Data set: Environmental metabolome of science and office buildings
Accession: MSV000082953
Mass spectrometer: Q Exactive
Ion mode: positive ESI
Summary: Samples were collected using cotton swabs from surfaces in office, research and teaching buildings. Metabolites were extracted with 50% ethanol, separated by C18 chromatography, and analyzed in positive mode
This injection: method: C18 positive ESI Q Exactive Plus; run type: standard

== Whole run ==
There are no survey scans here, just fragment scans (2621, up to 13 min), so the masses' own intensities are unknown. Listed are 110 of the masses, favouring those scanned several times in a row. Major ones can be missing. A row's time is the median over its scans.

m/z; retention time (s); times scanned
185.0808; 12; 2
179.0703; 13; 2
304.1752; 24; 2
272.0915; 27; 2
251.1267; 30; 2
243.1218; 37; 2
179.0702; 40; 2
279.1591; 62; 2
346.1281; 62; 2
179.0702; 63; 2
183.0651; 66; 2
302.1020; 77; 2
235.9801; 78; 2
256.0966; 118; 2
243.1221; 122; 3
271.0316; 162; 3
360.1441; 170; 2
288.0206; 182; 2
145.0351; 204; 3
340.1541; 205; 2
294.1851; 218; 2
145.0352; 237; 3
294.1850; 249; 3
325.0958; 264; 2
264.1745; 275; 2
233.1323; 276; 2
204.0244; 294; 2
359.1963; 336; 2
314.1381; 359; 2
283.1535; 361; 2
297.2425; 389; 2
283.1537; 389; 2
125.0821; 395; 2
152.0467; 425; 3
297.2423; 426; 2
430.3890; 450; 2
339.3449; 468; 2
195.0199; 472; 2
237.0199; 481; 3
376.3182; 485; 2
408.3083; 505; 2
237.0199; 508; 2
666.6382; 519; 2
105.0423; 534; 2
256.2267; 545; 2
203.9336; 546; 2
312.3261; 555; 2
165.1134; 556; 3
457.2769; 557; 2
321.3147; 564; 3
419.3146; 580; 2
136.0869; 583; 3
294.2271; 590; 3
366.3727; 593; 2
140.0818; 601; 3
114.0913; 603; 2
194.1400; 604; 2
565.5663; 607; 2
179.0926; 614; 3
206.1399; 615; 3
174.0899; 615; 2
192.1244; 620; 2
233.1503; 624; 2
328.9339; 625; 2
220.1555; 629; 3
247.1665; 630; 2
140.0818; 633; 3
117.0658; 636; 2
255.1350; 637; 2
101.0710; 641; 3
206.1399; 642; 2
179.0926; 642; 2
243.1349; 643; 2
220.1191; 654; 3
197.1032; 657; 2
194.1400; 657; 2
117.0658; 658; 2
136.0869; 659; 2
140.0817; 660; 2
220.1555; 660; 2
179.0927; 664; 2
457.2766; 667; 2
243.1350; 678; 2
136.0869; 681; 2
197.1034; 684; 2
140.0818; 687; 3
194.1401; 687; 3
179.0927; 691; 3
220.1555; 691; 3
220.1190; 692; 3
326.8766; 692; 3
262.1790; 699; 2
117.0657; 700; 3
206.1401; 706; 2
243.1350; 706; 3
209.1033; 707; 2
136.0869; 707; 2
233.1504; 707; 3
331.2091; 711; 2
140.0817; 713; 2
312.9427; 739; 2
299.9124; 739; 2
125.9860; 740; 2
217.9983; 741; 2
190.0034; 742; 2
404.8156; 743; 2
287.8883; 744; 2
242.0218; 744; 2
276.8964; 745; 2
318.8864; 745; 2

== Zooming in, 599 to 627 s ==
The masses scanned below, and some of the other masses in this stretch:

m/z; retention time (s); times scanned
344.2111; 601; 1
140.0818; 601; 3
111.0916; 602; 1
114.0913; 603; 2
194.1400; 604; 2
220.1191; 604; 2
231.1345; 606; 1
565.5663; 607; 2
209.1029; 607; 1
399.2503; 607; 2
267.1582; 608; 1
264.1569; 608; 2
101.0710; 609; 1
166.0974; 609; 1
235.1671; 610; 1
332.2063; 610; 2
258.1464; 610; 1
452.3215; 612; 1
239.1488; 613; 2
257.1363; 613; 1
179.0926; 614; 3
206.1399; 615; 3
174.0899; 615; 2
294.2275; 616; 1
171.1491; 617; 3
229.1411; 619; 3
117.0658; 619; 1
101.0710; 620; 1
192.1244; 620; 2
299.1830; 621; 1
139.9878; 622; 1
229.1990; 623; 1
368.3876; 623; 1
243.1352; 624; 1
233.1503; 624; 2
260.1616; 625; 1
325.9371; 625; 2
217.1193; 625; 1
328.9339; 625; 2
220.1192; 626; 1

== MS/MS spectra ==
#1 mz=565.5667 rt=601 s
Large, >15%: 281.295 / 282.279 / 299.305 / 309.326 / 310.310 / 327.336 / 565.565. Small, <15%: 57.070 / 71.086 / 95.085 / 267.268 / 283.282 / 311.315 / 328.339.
Likely N-[2-(hexadecanoylamino)ethyl]octadecanamide, CCCCCCCCCCCCCCCCCC(=O)NCCNC(=O)CCCCCCCCCCCCCCC or a close isomer (C36H72N2O2, [M+H]+). (p = 0.73). Class: Fatty Acyls.
Annotated peaks:
- 565.565 = C36H73N2O2+ (precursor)
- 327.336 = C20H43N2O+
- 310.310 = C20H40NO+
- 309.326 = C20H41N2+
- 299.305 = C18H39N2O+
- 282.279 = C18H36NO+
- 281.295 = C18H37N2+
- 267.268 = C18H35O+
- 57.070 = C4H9+

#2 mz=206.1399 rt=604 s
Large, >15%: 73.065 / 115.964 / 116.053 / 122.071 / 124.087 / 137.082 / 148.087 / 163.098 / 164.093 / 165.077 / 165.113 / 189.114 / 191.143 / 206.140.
Tentative composition C10H16N5+. A better scan would help confirm this. (p = 0.86).
Annotated peaks:
- 206.140 = C10H16N5+ (precursor)
- 189.114 = C10H13N4+ loss of NH3
- 165.113 = C8H13N4+ loss of C2H3N
- 164.093 = C7H10N5+ loss of C3H6
- 163.098 = C8H11N4+ loss of C2H5N
- 148.087 = C8H10N3+ loss of C2H6N2
- 137.082 = C6H9N4+ loss of C4H7N
- 124.087 = C6H10N3+ loss of C4H6N2
- 122.071 = C6H8N3+ loss of C4H8N2

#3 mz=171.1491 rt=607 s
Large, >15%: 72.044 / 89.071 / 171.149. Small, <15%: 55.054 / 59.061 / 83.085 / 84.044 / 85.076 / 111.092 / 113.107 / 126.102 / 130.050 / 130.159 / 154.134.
Ion C9H19N2O+, likely [M+H]+ of C9H18N2O; structure open. (p = 0.90).
Structure candidates for C9H18N2O [M+H]+, most likely first:
- 3-Cyclohexyl-1,1-dimethylurea, CN(C)C(=O)NC1CCCCC1: 25%
- none of these: 75%
Annotated peaks:
- 171.149 = C9H19N2O+ (precursor)
- 113.107 = C6H13N2+ loss of C3H6O
- 89.071 = C3H9N2O+ loss of C6H10
- 84.044 = C4H6NO+ loss of C5H13N
- 83.085 = C6H11+ loss of C3H8N2O
- 72.044 = C3H6NO+ loss of C6H13N

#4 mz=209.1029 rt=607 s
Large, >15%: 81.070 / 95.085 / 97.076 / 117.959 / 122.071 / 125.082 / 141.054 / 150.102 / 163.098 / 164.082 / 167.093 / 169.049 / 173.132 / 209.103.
Tentative composition C9H13N4O2+. A better scan would help confirm this. (p = 0.76).
Annotated peaks:
- 209.103 = C9H13N4O2+ (precursor)
- 167.093 = C7H11N4O+ loss of C2H2O
- 164.082 = C8H10N3O+ loss of CH3NO
- 163.098 = C8H11N4+ loss of CH2O2
- 150.102 = C8H12N3+ loss of CHNO2
- 125.082 = C5H9N4+ loss of C4H4O2
- 122.071 = C6H8N3+ loss of C3H5NO2
- 97.076 = C5H9N2+ loss of C4H4N2O2
- 95.085 = C7H11+ loss of C2H2N4O2
- 81.070 = C6H9+ loss of C3H4N4O2

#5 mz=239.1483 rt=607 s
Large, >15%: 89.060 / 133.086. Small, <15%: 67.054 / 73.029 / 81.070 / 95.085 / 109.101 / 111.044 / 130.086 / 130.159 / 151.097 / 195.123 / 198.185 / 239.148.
Likely pentaethylene glycol, OCCOCCOCCOCCOCCO (C10H22O6, [M+H]+). (p = 0.83).
Structure candidates for C10H22O6 [M+H]+, most likely first:
- pentaethylene glycol, OCCOCCOCCOCCOCCO: 83%
- none of these: 17%
Annotated peaks:
- 239.148 = C10H23O6+ (precursor)
- 195.123 = C8H19O5+ loss of C2H4O
- 151.097 = C6H15O4+ (*OCCOCCOCCO)
- 133.086 = C6H13O3+ (*CCOCCOCCO)
- 111.044 = C6H7O2+
- 109.101 = C8H13+
- 95.085 = C7H11+
- 89.060 = C4H9O2+ (*CCOCCO)
- 81.070 = C6H9+
- 73.029 = C3H5O2+
- 67.054 = C5H7+

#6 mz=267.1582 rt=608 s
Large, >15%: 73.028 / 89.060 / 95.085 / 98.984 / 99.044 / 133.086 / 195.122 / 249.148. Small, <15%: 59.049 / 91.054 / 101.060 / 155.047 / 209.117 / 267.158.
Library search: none. No formula scored well. Mass differences fit H2O to 249.148. Fragments with one fitting formula: 133.086 C6H13O3+, 101.060 C5H9O2+, 99.044 C5H7O2+, 95.085 C7H11+, 91.054 C7H7+, 89.060 C4H9O2+, 73.028 C3H5O2+, 59.049 C3H7O+. Often a marker: 133.086 (polyethylene glycol unit), 89.060 (polyethylene glycol unit); isomers are possible.

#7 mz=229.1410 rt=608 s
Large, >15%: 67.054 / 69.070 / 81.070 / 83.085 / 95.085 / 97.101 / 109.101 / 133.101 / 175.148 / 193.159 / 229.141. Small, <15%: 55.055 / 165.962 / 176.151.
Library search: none. No formula scored well.

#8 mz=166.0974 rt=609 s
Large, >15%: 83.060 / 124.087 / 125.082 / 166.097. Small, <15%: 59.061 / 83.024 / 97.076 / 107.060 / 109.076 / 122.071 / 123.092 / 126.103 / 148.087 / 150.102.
Ion C8H12N3O+, likely [M+H]+ of C8H11N3O; structure open. (p = 0.87).
Structure candidates for C8H11N3O [M+H]+, most likely first:
- N-(2,5-dimethylpyrimidin-4-yl)acetamide, CC(=O)Nc1nc(C)ncc1C (in silico): 9%
- CC(=O)Nc1cnc(C)nc1C (in silico): 4%
- CC(=O)Nc1nc(C)cnc1C (in silico): 4%
- none of these: 83%
Annotated peaks:
- 166.097 = C8H12N3O+ (precursor)
- 148.087 = C8H10N3+ loss of H2O
- 124.087 = C6H10N3+ loss of C2H2O
- 123.092 = C7H11N2+ loss of HNCO
- 122.071 = C6H8N3+ loss of C2H4O
- 109.076 = C6H9N2+ loss of C2H3NO
- 107.060 = C6H7N2+ loss of C2H5NO
- 97.076 = C5H9N2+ loss of C3H3NO
- 83.060 = C4H7N2+ loss of C4H5NO
- 83.024 = C3H3N2O+ loss of C5H9N
- 59.061 = C2H7N2+ loss of C6H5NO

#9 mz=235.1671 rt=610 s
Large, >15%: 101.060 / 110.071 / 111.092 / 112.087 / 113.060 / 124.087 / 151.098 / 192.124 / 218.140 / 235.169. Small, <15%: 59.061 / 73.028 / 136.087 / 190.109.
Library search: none. No formula scored well. Mass differences fit NH3 to 218.140, C2H7N to 190.109. Fragments with one fitting formula: 151.098 C7H11N4+, 124.087 C6H10N3+, 113.060 C6H9O2+, 112.087 C5H10N3+, 110.071 C5H8N3+, 101.060 C5H9O2+, 73.028 C3H5O2+, 59.061 C2H7N2+. Often a marker: 110.071 (histidine immonium); isomers are possible.

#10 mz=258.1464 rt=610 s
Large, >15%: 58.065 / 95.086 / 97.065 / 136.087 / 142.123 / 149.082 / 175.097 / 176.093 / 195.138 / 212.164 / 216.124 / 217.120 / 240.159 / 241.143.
Tentative composition C12H16N7+. This ion alone may not settle the call. (p = 0.76).
Annotated peaks:
- 217.120 = C10H13N6+ loss of C2H3N
- 216.124 = C11H14N5+ loss of CH2N2
- 176.093 = C8H10N5+ loss of C4H6N2
- 175.097 = C9H11N4+ loss of C3H5N3
- 149.082 = C7H9N4+ loss of C5H7N3
- 136.087 = C7H10N3+ loss of C5H6N4
- 95.086 = C7H11+ loss of C5H5N7
- 58.065 = C3H8N+

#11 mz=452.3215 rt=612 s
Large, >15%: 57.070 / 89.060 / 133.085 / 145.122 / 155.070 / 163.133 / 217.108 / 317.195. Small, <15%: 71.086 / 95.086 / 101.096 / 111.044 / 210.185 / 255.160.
Likely Bis[2-(2-butoxyethoxy)ethyl] hexandioate, CCCCOCCOCCOC(=O)CCCCC(=O)OCCOCCOCCCC (C22H42O8, [M+NH4]+). (p = 0.70).
Structure candidates for C22H42O8 [M+NH4]+, most likely first:
- Bis[2-(2-butoxyethoxy)ethyl] hexandioate, CCCCOCCOCCOC(=O)CCCCC(=O)OCCOCCOCCCC: 70%
- none of these: 30%
Annotated peaks:
- 217.108 = C10H17O5+
- 210.185 = C13H24NO+
- 163.133 = C8H19O3+ (*OCCOCCOCCCC)
- 155.070 = C8H11O3+
- 145.122 = C8H17O2+ (*CCOCCOCCCC)
- 133.085 = C6H13O3+
- 111.044 = C6H7O2+
- 101.096 = C6H13O+ (*CCOCCCC)
- 95.086 = C7H11+
- 89.060 = C4H9O2+
- 71.086 = C5H11+
- 57.070 = C4H9+ (*CCCC)

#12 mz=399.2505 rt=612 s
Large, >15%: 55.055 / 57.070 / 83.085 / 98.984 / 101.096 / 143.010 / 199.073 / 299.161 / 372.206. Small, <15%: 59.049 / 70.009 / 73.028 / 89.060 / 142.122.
Likely Tri(butoxyethyl)phosphate, CCCCOCCOP(=O)(OCCOCCCC)OCCOCCCC (C18H39O7P, [M+H]+). (p = 0.79).
Structure candidates for C18H39O7P [M+H]+, most likely first:
- Tri(butoxyethyl)phosphate, CCCCOCCOP(=O)(OCCOCCCC)OCCOCCCC: 79%
- none of these: 21%
Annotated peaks:
- 299.161 = C12H28O6P+ (*OP(=O)(OCCOCCCC)OCCOCCCC)
- 199.073 = C6H16O5P+
- 143.010 = C2H8O5P+
- 101.096 = C6H13O+ (*CCOCCCC)
- 98.984 = H4O4P+
- 89.060 = C4H9O2+
- 83.085 = C6H11+
- 73.028 = C3H5O2+
- 59.049 = C3H7O+
- 57.070 = C4H9+ (*CCCC)
- 55.055 = C4H7+

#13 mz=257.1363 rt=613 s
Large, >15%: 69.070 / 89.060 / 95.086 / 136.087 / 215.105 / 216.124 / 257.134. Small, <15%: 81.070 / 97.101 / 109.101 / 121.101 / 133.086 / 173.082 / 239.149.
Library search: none. No formula scored well. Fragments with one fitting formula: 133.086 C6H13O3+, 121.101 C9H13+, 97.101 C7H13+, 95.086 C7H11+, 89.060 C4H9O2+, 81.070 C6H9+, 69.070 C5H9+. Often a marker: 133.086 (polyethylene glycol unit), 89.060 (polyethylene glycol unit); isomers are possible.

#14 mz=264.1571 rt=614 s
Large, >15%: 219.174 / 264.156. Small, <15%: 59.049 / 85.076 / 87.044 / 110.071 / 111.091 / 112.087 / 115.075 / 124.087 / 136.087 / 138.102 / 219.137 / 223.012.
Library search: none. No formula scored well. Fragments with one fitting formula: 115.075 C6H11O2+, 112.087 C5H10N3+, 111.091 C6H11N2+, 87.044 C4H7O2+, 85.076 C4H9N2+, 59.049 C3H7O+.

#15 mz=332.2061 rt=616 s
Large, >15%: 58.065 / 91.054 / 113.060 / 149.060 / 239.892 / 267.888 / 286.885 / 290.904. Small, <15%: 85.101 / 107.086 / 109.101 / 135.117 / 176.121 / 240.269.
Tentative composition C16H30NO6+. The call may need more than this one scan. (p = 0.70).
Annotated peaks:
- 149.060 = C9H9O2+
- 135.117 = C10H15+ loss of C6H15NO6
- 113.060 = C6H9O2+
- 109.101 = C8H13+
- 107.086 = C8H11+
- 91.054 = C7H7+
- 85.101 = C6H13+
- 58.065 = C3H8N+

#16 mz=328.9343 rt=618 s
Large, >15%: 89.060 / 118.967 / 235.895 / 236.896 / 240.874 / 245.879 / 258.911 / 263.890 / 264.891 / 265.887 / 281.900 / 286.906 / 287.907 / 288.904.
Reads as inorganic or metal-containing ion. (p = 0.80)

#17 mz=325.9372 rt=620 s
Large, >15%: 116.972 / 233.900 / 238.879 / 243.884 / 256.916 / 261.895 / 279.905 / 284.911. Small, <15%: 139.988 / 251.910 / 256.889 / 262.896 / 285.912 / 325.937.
Reads as inorganic or metal-containing ion. (p = 0.80)

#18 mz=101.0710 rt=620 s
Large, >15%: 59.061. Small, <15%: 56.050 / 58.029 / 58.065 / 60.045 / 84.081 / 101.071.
Ion C4H9N2O+, likely [M+H]+ of C4H8N2O; structure open. (p = 0.81).
Annotated peaks:
- 101.071 = C4H9N2O+ (precursor)
- 60.045 = C2H6NO+ loss of C2H3N
- 59.061 = C2H7N2+ loss of C2H2O
- 58.065 = C3H8N+ loss of HNCO
- 56.050 = C3H6N+ loss of CH3NO

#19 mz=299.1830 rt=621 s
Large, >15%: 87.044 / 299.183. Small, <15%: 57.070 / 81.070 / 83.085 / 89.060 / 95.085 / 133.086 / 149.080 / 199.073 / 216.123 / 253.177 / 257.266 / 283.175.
Ion C14H28NaO5+, likely [M+Na]+ of C14H28O5; structure open. This ion alone may not settle the call. (p = 0.84).
Annotated peaks:
- 299.183 = C14H28NaO5+ (precursor)
- 253.177 = C13H26NaO3+ loss of CH2O2
- 149.080 = C6H13O4+ loss of C8H15NaO
- 133.086 = C6H13O3+ loss of C8H15NaO2
- 95.085 = C7H11+
- 89.060 = C4H9O2+
- 87.044 = C4H7O2+
- 83.085 = C6H11+
- 81.070 = C6H9+
- 57.070 = C4H9+

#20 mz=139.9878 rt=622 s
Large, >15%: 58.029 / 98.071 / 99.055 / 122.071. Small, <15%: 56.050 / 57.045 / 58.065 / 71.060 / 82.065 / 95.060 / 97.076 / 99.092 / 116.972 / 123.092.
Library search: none. No formula scored well.

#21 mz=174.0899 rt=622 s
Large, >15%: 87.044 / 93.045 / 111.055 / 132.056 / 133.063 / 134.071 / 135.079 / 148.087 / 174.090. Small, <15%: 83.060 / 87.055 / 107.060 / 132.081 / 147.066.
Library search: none. No formula scored well. Fragments with one fitting formula: 134.071 C7H8N3+, 132.081 C9H10N+, 132.056 C7H6N3+, 107.060 C6H7N2+.

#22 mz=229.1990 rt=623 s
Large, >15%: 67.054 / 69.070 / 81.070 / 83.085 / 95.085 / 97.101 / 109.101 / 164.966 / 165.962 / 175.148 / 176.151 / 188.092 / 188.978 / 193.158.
Composition C13H26NO2+; not identified further. The selected precursor is its M+1 isotope peak. (p = 0.95)

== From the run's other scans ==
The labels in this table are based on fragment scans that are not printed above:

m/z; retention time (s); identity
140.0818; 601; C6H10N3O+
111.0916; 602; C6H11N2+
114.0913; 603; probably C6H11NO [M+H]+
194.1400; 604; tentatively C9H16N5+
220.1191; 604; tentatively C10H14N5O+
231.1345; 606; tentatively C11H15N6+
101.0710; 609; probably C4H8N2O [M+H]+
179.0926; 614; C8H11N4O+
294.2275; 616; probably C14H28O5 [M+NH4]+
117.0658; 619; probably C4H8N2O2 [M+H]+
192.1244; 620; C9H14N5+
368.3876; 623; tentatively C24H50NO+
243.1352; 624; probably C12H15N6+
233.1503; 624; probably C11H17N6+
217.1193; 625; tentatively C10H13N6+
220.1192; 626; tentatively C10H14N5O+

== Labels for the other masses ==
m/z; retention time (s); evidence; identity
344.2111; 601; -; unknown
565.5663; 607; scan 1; likely N-[2-(hexadecanoylamino)ethyl]octadecanamide or an isomer, C36H72N2O2 [M+H]+, usually a lab contaminant
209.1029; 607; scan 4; tentatively C9H13N4O2+
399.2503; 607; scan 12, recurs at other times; likely Tri(butoxyethyl)phosphate, C18H39O7P [M+H]+, usually a lab contaminant (perhaps background, or a peak's tail)
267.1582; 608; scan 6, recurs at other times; unknown (perhaps background, or a peak's tail)
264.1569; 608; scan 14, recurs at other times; unknown (perhaps background, or a peak's tail)
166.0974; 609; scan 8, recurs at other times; probably C8H11N3O [M+H]+ (perhaps background, or a peak's tail)
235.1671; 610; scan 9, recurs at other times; unknown (perhaps background, or a peak's tail)
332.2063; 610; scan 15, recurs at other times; tentatively C16H30NO6+ (perhaps background, or a peak's tail)
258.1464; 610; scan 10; tentatively C12H16N7+
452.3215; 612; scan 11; likely Bis[2-(2-butoxyethoxy)ethyl] hexandioate, C22H42O8 [M+NH4]+, usually a lab contaminant
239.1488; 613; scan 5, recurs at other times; likely pentaethylene glycol, C10H22O6 [M+H]+, usually a lab contaminant (perhaps background, or a peak's tail)
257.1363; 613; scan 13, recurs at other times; unknown (perhaps background, or a peak's tail)
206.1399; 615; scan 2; tentatively C10H16N5+
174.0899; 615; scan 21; unknown
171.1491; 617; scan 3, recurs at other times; probably C9H18N2O [M+H]+ (perhaps background, or a peak's tail)
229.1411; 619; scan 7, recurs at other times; unknown (perhaps background, or a peak's tail)
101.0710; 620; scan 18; probably C4H8N2O [M+H]+
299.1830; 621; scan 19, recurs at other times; probably C14H28O5 [M+Na]+ (perhaps background, or a peak's tail)
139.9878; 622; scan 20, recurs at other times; unknown (perhaps background, or a peak's tail)
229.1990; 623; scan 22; perhaps an isotope peak of C13H26NO2+
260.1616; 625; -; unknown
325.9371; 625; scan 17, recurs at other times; probably an inorganic or metal-containing ion (perhaps background, or a peak's tail)
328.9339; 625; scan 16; probably an inorganic or metal-containing ion